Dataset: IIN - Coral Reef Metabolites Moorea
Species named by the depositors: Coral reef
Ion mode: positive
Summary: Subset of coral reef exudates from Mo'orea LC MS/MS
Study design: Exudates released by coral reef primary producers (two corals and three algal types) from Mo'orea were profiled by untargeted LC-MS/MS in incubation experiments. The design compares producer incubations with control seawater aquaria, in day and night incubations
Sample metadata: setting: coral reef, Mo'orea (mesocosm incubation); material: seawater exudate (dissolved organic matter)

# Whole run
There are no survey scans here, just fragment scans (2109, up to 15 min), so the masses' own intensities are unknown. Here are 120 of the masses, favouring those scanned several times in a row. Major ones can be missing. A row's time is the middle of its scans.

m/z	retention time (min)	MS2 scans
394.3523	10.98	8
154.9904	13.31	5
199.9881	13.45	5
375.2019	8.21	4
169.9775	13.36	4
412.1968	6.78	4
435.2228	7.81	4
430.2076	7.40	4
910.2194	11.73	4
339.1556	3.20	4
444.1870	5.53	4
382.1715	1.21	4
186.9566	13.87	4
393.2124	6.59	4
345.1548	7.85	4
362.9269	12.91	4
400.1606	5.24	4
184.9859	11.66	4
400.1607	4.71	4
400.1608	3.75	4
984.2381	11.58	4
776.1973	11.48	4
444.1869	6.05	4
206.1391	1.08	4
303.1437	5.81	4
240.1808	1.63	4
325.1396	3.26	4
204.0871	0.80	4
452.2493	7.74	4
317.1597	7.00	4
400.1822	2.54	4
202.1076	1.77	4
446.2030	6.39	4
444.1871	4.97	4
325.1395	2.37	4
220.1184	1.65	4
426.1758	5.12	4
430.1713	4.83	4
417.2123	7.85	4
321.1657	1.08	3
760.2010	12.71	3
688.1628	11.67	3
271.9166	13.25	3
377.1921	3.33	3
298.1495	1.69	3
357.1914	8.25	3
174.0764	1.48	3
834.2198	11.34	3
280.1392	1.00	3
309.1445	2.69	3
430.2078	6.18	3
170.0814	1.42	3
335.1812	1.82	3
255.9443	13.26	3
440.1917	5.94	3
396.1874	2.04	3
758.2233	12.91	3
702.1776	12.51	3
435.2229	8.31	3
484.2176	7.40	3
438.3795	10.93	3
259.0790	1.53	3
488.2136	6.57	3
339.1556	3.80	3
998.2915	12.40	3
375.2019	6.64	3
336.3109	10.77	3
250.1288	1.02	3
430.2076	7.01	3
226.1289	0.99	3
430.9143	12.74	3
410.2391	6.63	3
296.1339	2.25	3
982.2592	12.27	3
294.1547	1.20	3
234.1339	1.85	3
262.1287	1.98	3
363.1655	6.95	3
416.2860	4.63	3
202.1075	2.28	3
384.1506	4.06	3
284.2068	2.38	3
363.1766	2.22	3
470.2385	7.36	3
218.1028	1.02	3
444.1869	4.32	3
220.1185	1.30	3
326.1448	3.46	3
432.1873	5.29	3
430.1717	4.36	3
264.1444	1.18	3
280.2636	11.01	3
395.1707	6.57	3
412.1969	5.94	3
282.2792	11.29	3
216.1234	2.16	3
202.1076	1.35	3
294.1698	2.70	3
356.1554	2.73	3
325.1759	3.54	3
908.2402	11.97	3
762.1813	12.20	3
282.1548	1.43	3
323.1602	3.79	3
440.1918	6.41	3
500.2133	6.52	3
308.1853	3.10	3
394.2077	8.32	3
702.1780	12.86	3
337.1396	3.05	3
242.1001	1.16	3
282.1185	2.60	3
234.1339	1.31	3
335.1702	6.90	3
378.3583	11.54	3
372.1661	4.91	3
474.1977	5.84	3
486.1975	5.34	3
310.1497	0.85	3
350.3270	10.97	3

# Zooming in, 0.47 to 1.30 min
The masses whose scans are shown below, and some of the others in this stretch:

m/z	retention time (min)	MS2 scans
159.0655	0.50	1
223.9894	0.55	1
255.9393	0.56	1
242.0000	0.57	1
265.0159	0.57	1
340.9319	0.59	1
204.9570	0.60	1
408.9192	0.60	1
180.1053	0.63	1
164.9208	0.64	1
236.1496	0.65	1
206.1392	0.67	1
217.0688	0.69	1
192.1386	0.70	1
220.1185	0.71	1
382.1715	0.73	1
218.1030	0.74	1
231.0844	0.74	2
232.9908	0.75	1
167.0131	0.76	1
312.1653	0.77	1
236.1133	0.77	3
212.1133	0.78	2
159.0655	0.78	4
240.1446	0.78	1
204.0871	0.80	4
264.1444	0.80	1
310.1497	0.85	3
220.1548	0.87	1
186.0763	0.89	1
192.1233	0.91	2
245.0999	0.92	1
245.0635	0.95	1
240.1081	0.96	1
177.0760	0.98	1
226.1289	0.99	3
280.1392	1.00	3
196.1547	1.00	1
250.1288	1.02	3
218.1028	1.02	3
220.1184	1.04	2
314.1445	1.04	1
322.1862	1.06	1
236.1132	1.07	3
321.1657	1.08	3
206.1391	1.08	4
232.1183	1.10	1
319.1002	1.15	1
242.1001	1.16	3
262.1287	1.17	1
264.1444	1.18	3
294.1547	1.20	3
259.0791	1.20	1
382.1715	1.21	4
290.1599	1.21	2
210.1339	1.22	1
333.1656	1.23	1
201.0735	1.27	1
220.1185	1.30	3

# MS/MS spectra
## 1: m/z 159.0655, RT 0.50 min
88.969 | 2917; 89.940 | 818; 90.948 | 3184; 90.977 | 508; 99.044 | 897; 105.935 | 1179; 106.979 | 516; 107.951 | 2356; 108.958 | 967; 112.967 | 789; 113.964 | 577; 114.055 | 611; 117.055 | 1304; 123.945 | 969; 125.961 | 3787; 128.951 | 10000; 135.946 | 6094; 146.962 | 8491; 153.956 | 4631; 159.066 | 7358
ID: Reads as inorganic or metal-containing ion. (p = 0.80)

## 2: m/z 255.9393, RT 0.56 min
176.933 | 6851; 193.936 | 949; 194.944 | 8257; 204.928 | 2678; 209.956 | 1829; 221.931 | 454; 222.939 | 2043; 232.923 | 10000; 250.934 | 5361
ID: Reads as inorganic or metal-containing ion. (p = 0.80)

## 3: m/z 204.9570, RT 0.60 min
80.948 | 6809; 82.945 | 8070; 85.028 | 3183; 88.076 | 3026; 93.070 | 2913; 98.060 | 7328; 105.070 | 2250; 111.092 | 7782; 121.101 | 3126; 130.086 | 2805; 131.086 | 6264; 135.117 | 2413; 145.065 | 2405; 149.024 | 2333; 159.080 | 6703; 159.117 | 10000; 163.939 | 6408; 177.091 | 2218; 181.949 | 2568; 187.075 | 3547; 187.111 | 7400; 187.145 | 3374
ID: Reads as inorganic or metal-containing ion. A better scan would help confirm this. (p = 0.78)

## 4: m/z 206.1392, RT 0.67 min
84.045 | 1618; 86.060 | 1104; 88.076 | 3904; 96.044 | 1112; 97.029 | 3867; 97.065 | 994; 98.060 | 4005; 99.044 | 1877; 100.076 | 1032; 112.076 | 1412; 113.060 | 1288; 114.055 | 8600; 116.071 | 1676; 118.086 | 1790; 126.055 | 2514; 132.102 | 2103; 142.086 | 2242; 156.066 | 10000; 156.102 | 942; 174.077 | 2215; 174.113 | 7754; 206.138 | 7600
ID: The ion is C9H20NO4+. (p = 0.94).
Peak assignments: 206.138: precursor | 174.113: C8H16NO3+ (CH4O lost) | 156.102: C8H14NO2+ | 142.086: C7H12NO2+ | 132.102: C6H14NO2+ (C3H6O2 lost) | 126.055: C6H8NO2+ | 118.086: C5H12NO2+ (C4H8O2 lost) | 116.071: C5H10NO2+ (C4H10O2 lost) | 113.060: C6H9O2+ | 112.076: C6H10NO+ | 100.076: C5H10NO+ (C4H10O3 lost) | 99.044: C5H7O2+ | 98.060: C5H8NO+ | 97.065: C6H9O+ | 97.029: C5H5O2+ | 96.044: C5H6NO+ | 88.076: C4H10NO+ (C5H10O3 lost) | 86.060: C4H8NO+ (C5H12O3 lost) | 84.045: C4H6NO+

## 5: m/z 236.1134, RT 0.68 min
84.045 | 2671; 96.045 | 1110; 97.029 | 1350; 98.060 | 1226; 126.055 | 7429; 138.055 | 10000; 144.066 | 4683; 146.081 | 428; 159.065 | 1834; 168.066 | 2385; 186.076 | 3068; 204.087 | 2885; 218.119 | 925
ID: [M+H]+ of C9H17NO6; probably Methyl 2-acetamido-2-deoxy-glucopyranoside, COC1OC(CO)C(O)C(O)C1NC(C)=O or a near isomer. (p = 0.77). Class: Organooxygen compounds.
Peak assignments: 204.087: C8H14NO5+ (CH4O lost) | 186.076: C8H12NO4+ | 168.066: C8H10NO3+ | 159.065: C7H11O4+ (C2H7NO2 lost) | 146.081: C6H12NO3+ (C3H6O3 lost) | 144.066: C6H10NO3+ (C3H8O3 lost) | 138.055: C7H8NO2+ | 126.055: C6H8NO2+ | 98.060: C5H8NO+ (C4H10O5 lost) | 97.029: C5H5O2+ | 96.045: C5H6NO+ | 84.045: C4H6NO+ (C5H12O5 lost)

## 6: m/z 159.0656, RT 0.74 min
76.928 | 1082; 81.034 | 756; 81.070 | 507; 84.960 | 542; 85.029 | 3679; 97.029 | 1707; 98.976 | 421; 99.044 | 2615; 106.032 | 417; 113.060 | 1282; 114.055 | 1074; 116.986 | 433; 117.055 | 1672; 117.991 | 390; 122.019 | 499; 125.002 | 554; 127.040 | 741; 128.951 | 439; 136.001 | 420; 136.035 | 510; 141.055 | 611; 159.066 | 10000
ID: C7H11O4+; most likely C7H10O4 as [M+H]+. No structure assigned. (p = 0.88).
Peak assignments: 159.066: precursor | 141.055: C7H9O3+ (H2O lost) | 127.040: C6H7O3+ (CH4O lost) | 117.055: C5H9O3+ (C2H2O lost) | 113.060: C6H9O2+ (CH2O2 lost) | 99.044: C5H7O2+ (C2H4O2 lost) | 97.029: C5H5O2+ (C2H6O2 lost) | 85.029: C4H5O2+ (C3H6O2 lost) | 81.070: C6H9+ (CH2O4 lost) | 81.034: C5H5O+ (C2H6O3 lost)

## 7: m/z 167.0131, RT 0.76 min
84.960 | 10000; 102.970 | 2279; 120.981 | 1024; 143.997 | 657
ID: Reads as inorganic or metal-containing ion. (p = 0.80)

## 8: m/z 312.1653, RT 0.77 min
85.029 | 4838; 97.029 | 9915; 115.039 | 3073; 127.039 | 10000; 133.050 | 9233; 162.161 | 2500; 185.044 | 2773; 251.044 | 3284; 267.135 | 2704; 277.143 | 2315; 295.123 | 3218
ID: Best ion formula, uncertain: C12H26NO8+. Another ion of the same compound would help confirm this. (p = 0.50).
Peak assignments: 133.050: C5H9O4+ (C7H17NO4 lost) | 127.039: C6H7O3+ | 115.039: C5H7O3+ | 97.029: C5H5O2+ | 85.029: C4H5O2+

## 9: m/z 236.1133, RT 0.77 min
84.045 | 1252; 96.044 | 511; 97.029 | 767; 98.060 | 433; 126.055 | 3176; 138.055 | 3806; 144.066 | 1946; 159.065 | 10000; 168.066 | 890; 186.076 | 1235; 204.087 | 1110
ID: C9H18NO6+; most likely C9H17NO6 as [M+H]+. No structure assigned. (p = 0.89).
Peak assignments: 204.087: C8H14NO5+ (CH4O lost) | 186.076: C8H12NO4+ | 168.066: C8H10NO3+ | 159.065: C7H11O4+ (C2H7NO2 lost) | 144.066: C6H10NO3+ (C3H8O3 lost) | 138.055: C7H8NO2+ | 126.055: C6H8NO2+ | 98.060: C5H8NO+ (C4H10O5 lost) | 97.029: C5H5O2+ | 96.044: C5H6NO+ | 84.045: C4H6NO+ (C5H12O5 lost)

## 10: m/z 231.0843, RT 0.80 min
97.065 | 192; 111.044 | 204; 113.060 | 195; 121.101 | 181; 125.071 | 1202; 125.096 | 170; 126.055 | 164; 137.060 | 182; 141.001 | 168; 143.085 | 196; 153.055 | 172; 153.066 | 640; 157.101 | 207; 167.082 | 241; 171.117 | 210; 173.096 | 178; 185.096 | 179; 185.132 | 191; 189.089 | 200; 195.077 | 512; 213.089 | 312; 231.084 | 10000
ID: Best ion formula, uncertain: C8H16NaO6+. A better scan would help confirm this.

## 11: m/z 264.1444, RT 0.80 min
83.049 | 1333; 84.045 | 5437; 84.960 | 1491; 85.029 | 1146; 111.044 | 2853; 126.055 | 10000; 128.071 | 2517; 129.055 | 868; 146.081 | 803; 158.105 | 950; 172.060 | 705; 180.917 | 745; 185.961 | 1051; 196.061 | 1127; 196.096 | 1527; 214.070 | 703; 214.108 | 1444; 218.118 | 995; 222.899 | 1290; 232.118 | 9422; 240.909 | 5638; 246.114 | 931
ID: C11H22NO6+; most likely C11H21NO6 as [M+H]+. No structure assigned. (p = 0.91). Class: Organooxygen compounds. A better scan would help confirm this.
Peak assignments: 232.118: C10H18NO5+ (CH4O lost) | 214.108: C10H16NO4+ | 196.096: C10H14NO3+ | 146.081: C6H12NO3+ (C5H10O3 lost) | 129.055: C6H9O3+ (C5H13NO3 lost) | 128.071: C6H10NO2+ (C5H12O4 lost) | 126.055: C6H8NO2+ | 111.044: C6H7O2+ | 85.029: C4H5O2+ (C7H17NO4 lost) | 84.045: C4H6NO+ (C7H16O5 lost) | 83.049: C5H7O+ (C6H15NO5 lost)

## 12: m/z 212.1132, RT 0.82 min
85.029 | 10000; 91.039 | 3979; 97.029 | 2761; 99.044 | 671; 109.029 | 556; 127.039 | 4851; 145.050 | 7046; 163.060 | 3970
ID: Tentatively Methyl beta-galactoside, COC1OC(CO)C(O)C(O)C1O or a related isomer (C7H14O6, [M+NH4]+). (p = 0.51). Class: Organooxygen compounds.
Peak assignments: 163.060: C6H11O5+ | 145.050: C6H9O4+ | 127.039: C6H7O3+ | 109.029: C6H5O2+ | 99.044: C5H7O2+ | 97.029: C5H5O2+ | 91.039: C3H7O3+ (C4H11NO3 lost) | 85.029: C4H5O2+

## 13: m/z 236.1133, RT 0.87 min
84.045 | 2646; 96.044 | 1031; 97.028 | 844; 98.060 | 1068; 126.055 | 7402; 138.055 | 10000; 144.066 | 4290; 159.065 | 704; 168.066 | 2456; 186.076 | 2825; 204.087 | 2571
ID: [M+H]+ of C9H17NO6; probably Methyl 2-acetamido-2-deoxy-glucopyranoside, COC1OC(CO)C(O)C(O)C1NC(C)=O or a near isomer. (p = 0.78). Class: Organooxygen compounds.
Peak assignments: 204.087: C8H14NO5+ (CH4O lost) | 186.076: C8H12NO4+ | 168.066: C8H10NO3+ | 159.065: C7H11O4+ (C2H7NO2 lost) | 144.066: C6H10NO3+ (C3H8O3 lost) | 138.055: C7H8NO2+ | 126.055: C6H8NO2+ | 98.060: C5H8NO+ (C4H10O5 lost) | 97.028: C5H5O2+ | 96.044: C5H6NO+ | 84.045: C4H6NO+ (C5H12O5 lost)

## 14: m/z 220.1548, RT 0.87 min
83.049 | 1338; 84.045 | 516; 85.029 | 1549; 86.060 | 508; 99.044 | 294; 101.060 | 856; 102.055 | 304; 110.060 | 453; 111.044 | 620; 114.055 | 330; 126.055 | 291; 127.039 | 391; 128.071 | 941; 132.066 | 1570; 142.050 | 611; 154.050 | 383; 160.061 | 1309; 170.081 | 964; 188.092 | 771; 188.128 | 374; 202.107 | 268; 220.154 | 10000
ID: Best ion formula, uncertain: C10H22NO4+. (p = 0.72).
Peak assignments: 220.154: precursor | 188.128: C9H18NO3+ (CH4O lost) | 132.066: C5H10NO3+ (C5H12O lost) | 114.055: C5H8NO2+ | 111.044: C6H7O2+ | 110.060: C6H8NO+ | 102.055: C4H8NO2+ (C6H14O2 lost) | 101.060: C5H9O2+ (C5H13NO2 lost) | 99.044: C5H7O2+ | 86.060: C4H8NO+ (C6H14O3 lost) | 85.029: C4H5O2+ | 84.045: C4H6NO+ | 83.049: C5H7O+

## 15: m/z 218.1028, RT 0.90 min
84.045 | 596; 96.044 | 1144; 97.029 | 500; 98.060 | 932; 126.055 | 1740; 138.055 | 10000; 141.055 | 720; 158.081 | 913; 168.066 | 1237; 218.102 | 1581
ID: Tentatively COC1C(CO)OC(O)C(NC(C)=O)C1O or a related isomer (C9H17NO6, [M+H-H2O]+). (p = 0.50). Class: Organooxygen compounds.
Peak assignments: 218.102: precursor | 168.066: C8H10NO3+ | 158.081: C7H12NO3+ (C2H4O2 lost) | 141.055: C7H9O3+ (C2H7NO2 lost) | 138.055: C7H8NO2+ | 126.055: C6H8NO2+ (C3H8O3 lost) | 98.060: C5H8NO+ (C4H8O4 lost) | 97.029: C5H5O2+ (C4H11NO3 lost) | 96.044: C5H6NO+ (C4H10O4 lost) | 84.045: C4H6NO+ (C5H10O4 lost)
Chance of each structure for C9H17NO6 [M+H-H2O]+: COC1C(CO)OC(O)C(NC(C)=O)C1O: 0.16 | COC1C(O)C(CO)OC(O)C1NC(C)=O: 0.16 | COCC1OC(O)C(NC(C)=O)C(O)C1O: 0.09 | Methyl 2-acetamido-2-deoxy-glucopyranoside, COC1OC(CO)C(O)C(O)C1NC(C)=O: 0.07 | something else: 0.52

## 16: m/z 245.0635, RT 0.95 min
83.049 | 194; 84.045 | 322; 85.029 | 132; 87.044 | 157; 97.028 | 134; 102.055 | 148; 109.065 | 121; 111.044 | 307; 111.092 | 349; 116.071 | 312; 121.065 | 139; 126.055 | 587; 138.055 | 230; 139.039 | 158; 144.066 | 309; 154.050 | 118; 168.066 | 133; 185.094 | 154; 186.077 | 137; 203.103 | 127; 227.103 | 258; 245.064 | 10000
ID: The ion is C8H14NaO7+. Another ion of the same compound would help confirm this.

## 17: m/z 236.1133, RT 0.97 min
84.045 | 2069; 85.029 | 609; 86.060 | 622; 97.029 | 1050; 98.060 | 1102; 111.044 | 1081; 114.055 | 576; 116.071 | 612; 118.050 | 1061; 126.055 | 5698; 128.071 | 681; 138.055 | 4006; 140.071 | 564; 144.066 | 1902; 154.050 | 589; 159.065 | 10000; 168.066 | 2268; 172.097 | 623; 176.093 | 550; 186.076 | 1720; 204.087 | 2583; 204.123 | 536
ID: C9H18NO6+; most likely C9H17NO6 as [M+H]+. No structure assigned. (p = 0.88).
Peak assignments: 204.087: C8H14NO5+ (CH4O lost) | 186.076: C8H12NO4+ | 176.093: C7H14NO4+ (C2H4O2 lost) | 172.097: C8H14NO3+ (CH2O2 + H2O lost) | 168.066: C8H10NO3+ | 159.065: C7H11O4+ (C2H7NO2 lost) | 154.050: C7H8NO3+ | 144.066: C6H10NO3+ (C3H8O3 lost) | 140.071: C7H10NO2+ | 138.055: C7H8NO2+ | 128.071: C6H10NO2+ (C3H8O4 lost) | 126.055: C6H8NO2+ | 118.050: C4H8NO3+ (C5H10O3 lost) | 116.071: C5H10NO2+ (C4H8O4 lost) | 114.055: C5H8NO2+ (C4H10O4 lost) | 111.044: C6H7O2+ | 98.060: C5H8NO+ (C4H10O5 lost) | 97.029: C5H5O2+ | 86.060: C4H8NO+ (C5H10O5 lost) | 85.029: C4H5O2+ (C5H13NO4 lost) | 84.045: C4H6NO+ (C5H12O5 lost)

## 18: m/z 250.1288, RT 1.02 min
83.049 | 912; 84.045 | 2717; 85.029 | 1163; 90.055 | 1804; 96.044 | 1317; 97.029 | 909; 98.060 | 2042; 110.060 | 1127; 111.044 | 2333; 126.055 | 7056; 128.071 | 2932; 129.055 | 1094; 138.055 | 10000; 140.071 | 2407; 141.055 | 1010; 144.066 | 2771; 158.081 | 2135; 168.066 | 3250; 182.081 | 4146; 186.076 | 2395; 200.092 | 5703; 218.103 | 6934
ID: Tentatively COC1OC(CO)C(OC)C(O)C1NC(C)=O or a related isomer (C10H19NO6, [M+H]+). (p = 0.50). Class: Organooxygen compounds.
Peak assignments: 218.103: C9H16NO5+ (CH4O lost) | 200.092: C9H14NO4+ | 186.076: C8H12NO4+ | 182.081: C9H12NO3+ | 168.066: C8H10NO3+ | 158.081: C7H12NO3+ (C3H8O3 lost) | 144.066: C6H10NO3+ (C4H10O3 lost) | 141.055: C7H9O3+ | 140.071: C7H10NO2+ | 138.055: C7H8NO2+ | 129.055: C6H9O3+ (C4H11NO3 lost) | 128.071: C6H10NO2+ (C4H10O4 lost) | 126.055: C6H8NO2+ | 111.044: C6H7O2+ | 110.060: C6H8NO+ | 98.060: C5H8NO+ (C5H12O5 lost) | 97.029: C5H5O2+ | 96.044: C5H6NO+ | 90.055: C3H8NO2+ (C7H12O4 lost) | 85.029: C4H5O2+ (C6H15NO4 lost) | 84.045: C4H6NO+ (C6H14O5 lost) | 83.049: C5H7O+ (C5H13NO5 lost)

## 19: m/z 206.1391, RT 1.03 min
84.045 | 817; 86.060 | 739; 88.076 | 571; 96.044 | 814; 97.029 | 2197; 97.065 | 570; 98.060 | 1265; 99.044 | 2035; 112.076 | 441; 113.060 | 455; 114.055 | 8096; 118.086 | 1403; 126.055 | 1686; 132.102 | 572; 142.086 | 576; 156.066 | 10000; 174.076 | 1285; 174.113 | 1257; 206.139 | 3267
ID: The ion is C9H20NO4+. Much of the strong signal is not assigned to this ion.

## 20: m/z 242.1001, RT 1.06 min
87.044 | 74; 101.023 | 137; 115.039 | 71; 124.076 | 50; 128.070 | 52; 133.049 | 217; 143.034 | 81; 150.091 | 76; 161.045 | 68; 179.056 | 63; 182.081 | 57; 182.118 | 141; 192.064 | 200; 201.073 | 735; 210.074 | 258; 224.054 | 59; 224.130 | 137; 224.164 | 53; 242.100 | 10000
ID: C9H17NNaO5+; most likely C9H17NO5 as [M+Na]+. No structure assigned. (p = 0.72).
Peak assignments: 242.100: precursor | 210.074: C8H13NNaO4+ (CH4O lost) | 201.073: C7H14NaO5+ (C2H3N lost) | 182.081: C9H12NO3+ | 161.045: C6H9O5+ (C3H8NNa lost) | 150.091: C9H12NO+ | 143.034: C6H7O4+ | 133.049: C5H9O4+ (C4H8NNaO lost) | 128.070: C6H10NO2+ (C3H7NaO3 lost) | 124.076: C7H10NO+ | 115.039: C5H7O3+ (C4H10NNaO2 lost) | 101.023: C4H5O3+ (C5H12NNaO2 lost) | 87.044: C4H7O2+ (C5H10NNaO3 lost)

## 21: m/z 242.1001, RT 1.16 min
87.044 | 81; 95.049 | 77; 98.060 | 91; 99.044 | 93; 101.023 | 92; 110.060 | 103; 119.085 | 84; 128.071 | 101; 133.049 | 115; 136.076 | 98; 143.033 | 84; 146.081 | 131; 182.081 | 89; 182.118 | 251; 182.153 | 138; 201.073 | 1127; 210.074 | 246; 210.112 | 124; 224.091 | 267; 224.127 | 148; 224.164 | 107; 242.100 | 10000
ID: Best ion formula, uncertain: C9H17NNaO5+. (p = 0.57).
Peak assignments: 242.100: precursor | 210.074: C8H13NNaO4+ (CH4O lost) | 201.073: C7H14NaO5+ (C2H3N lost) | 182.081: C9H12NO3+ | 146.081: C6H12NO3+ (C3H5NaO2 lost) | 143.033: C6H7O4+ | 136.076: C8H10NO+ | 133.049: C5H9O4+ (C4H8NNaO lost) | 128.071: C6H10NO2+ (C3H7NaO3 lost) | 119.085: C9H11+ | 110.060: C6H8NO+ | 101.023: C4H5O3+ (C5H12NNaO2 lost) | 99.044: C5H7O2+ (C4H10NNaO3 lost) | 98.060: C5H8NO+ (C4H9NaO4 lost) | 95.049: C6H7O+ | 87.044: C4H7O2+ (C5H10NNaO3 lost)

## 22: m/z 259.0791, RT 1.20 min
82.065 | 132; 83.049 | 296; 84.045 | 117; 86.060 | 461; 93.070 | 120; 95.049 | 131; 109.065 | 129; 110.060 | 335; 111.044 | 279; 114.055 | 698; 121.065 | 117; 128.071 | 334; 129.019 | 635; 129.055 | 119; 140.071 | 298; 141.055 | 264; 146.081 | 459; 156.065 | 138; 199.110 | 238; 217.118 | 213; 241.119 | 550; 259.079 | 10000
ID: The ion is C9H16NaO7+. Another ion of the same compound would help confirm this.

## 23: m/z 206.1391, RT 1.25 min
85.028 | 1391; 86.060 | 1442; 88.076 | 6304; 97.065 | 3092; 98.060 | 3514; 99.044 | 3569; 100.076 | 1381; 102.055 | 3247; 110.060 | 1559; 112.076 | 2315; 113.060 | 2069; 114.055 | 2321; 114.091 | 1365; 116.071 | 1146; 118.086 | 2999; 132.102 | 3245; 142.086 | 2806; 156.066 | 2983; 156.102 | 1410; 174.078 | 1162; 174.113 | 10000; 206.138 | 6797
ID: C9H20NO4+; most likely C9H19NO4 as [M+H]+. No structure assigned. (p = 0.88).
Peak assignments: 206.138: precursor | 174.113: C8H16NO3+ (CH4O lost) | 156.102: C8H14NO2+ | 142.086: C7H12NO2+ | 132.102: C6H14NO2+ (C3H6O2 lost) | 118.086: C5H12NO2+ (C4H8O2 lost) | 116.071: C5H10NO2+ (C4H10O2 lost) | 114.091: C6H12NO+ (C3H8O3 lost) | 113.060: C6H9O2+ | 112.076: C6H10NO+ | 110.060: C6H8NO+ | 102.055: C4H8NO2+ (C5H12O2 lost) | 100.076: C5H10NO+ (C4H10O3 lost) | 99.044: C5H7O2+ | 98.060: C5H8NO+ | 97.065: C6H9O+ | 88.076: C4H10NO+ (C5H10O3 lost) | 86.060: C4H8NO+ (C5H12O3 lost) | 85.028: C4H5O2+

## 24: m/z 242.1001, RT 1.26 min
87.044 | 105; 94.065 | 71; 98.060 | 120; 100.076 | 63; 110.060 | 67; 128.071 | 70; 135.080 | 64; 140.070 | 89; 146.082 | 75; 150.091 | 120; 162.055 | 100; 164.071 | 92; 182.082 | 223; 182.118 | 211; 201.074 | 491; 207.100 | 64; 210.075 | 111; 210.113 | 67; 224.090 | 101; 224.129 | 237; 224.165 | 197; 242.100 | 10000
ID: Best ion formula, uncertain: C9H17NNaO5+. (p = 0.58).
Peak assignments: 242.100: precursor | 224.090: C9H15NNaO4+ (H2O lost) | 201.074: C7H14NaO5+ (C2H3N lost) | 182.082: C9H12NO3+ | 164.071: C9H10NO2+ | 150.091: C9H12NO+ | 146.082: C6H12NO3+ (C3H5NaO2 lost) | 140.070: C7H10NO2+ | 128.071: C6H10NO2+ (C3H7NaO3 lost) | 110.060: C6H8NO+ | 100.076: C5H10NO+ (C4H7NaO4 lost) | 98.060: C5H8NO+ (C4H9NaO4 lost) | 94.065: C6H8N+ | 87.044: C4H7O2+ (C5H10NNaO3 lost)

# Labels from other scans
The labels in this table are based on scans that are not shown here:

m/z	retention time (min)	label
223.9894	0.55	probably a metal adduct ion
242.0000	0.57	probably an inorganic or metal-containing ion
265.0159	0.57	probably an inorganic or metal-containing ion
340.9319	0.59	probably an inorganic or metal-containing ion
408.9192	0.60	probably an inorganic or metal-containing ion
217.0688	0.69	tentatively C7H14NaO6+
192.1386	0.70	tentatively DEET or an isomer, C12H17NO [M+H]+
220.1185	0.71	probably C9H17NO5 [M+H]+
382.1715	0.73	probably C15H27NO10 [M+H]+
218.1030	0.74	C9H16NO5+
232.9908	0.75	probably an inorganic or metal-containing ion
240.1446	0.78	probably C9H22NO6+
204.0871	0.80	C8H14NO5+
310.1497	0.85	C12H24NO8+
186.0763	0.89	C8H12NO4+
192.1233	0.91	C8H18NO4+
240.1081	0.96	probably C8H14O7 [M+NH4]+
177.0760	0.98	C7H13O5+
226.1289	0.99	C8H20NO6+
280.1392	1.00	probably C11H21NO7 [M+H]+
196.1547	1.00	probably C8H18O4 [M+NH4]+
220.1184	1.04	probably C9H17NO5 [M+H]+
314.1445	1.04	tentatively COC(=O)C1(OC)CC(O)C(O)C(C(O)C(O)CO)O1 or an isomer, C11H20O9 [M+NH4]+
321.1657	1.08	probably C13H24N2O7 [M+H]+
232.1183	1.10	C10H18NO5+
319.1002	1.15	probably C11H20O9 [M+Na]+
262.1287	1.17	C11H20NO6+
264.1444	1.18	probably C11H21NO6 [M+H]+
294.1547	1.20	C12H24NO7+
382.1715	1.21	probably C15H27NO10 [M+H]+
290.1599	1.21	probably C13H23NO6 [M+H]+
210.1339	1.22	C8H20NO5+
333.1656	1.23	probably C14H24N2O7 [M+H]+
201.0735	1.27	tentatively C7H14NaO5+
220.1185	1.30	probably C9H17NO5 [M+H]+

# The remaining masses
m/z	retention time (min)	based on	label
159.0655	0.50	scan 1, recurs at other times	probably an inorganic or metal-containing ion (perhaps background, or a peak's tail)
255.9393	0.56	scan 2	probably an inorganic or metal-containing ion
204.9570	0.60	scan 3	probably an inorganic or metal-containing ion
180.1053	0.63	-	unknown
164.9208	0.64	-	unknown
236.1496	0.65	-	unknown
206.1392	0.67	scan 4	C9H20NO4+
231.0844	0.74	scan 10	tentatively C8H16NaO6+
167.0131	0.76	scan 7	probably an inorganic or metal-containing ion
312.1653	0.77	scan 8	tentatively C12H26NO8+
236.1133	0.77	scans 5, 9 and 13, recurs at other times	likely Methyl 2-acetamido-2-deoxy-glucopyranoside or an isomer, C9H17NO6 [M+H]+ (perhaps background, or a peak's tail)
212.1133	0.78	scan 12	tentatively Methyl beta-galactoside or an isomer, C7H14O6 [M+NH4]+
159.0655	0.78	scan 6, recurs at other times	probably C7H10O4 [M+H]+ (perhaps background, or a peak's tail)
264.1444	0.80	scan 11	probably C11H21NO6 [M+H]+
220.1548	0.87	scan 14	tentatively C10H22NO4+
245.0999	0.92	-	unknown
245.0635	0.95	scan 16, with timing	probably [M+Na]+ of the molecule that gives 240.1081 (C8H14O7)
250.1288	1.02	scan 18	tentatively COC1OC(CO)C(OC)C(O)C1NC(C)=O or an isomer, C10H19NO6 [M+H]+
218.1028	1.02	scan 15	tentatively COC1C(CO)OC(O)C(NC(C)=O)C1O or an isomer, C9H17NO6 [M+H-H2O]+
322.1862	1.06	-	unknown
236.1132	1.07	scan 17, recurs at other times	probably C9H17NO6 [M+H]+ (perhaps background, or a peak's tail)
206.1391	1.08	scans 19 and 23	probably C9H19NO4 [M+H]+
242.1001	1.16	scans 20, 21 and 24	probably C9H17NO5 [M+Na]+
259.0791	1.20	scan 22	probably C9H16NaO7+

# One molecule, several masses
- At 0.96 min, 2 masses probably come from one molecule, C8H14O7: 240.1081 [M+NH4]+ and 245.0635 [M+Na]+.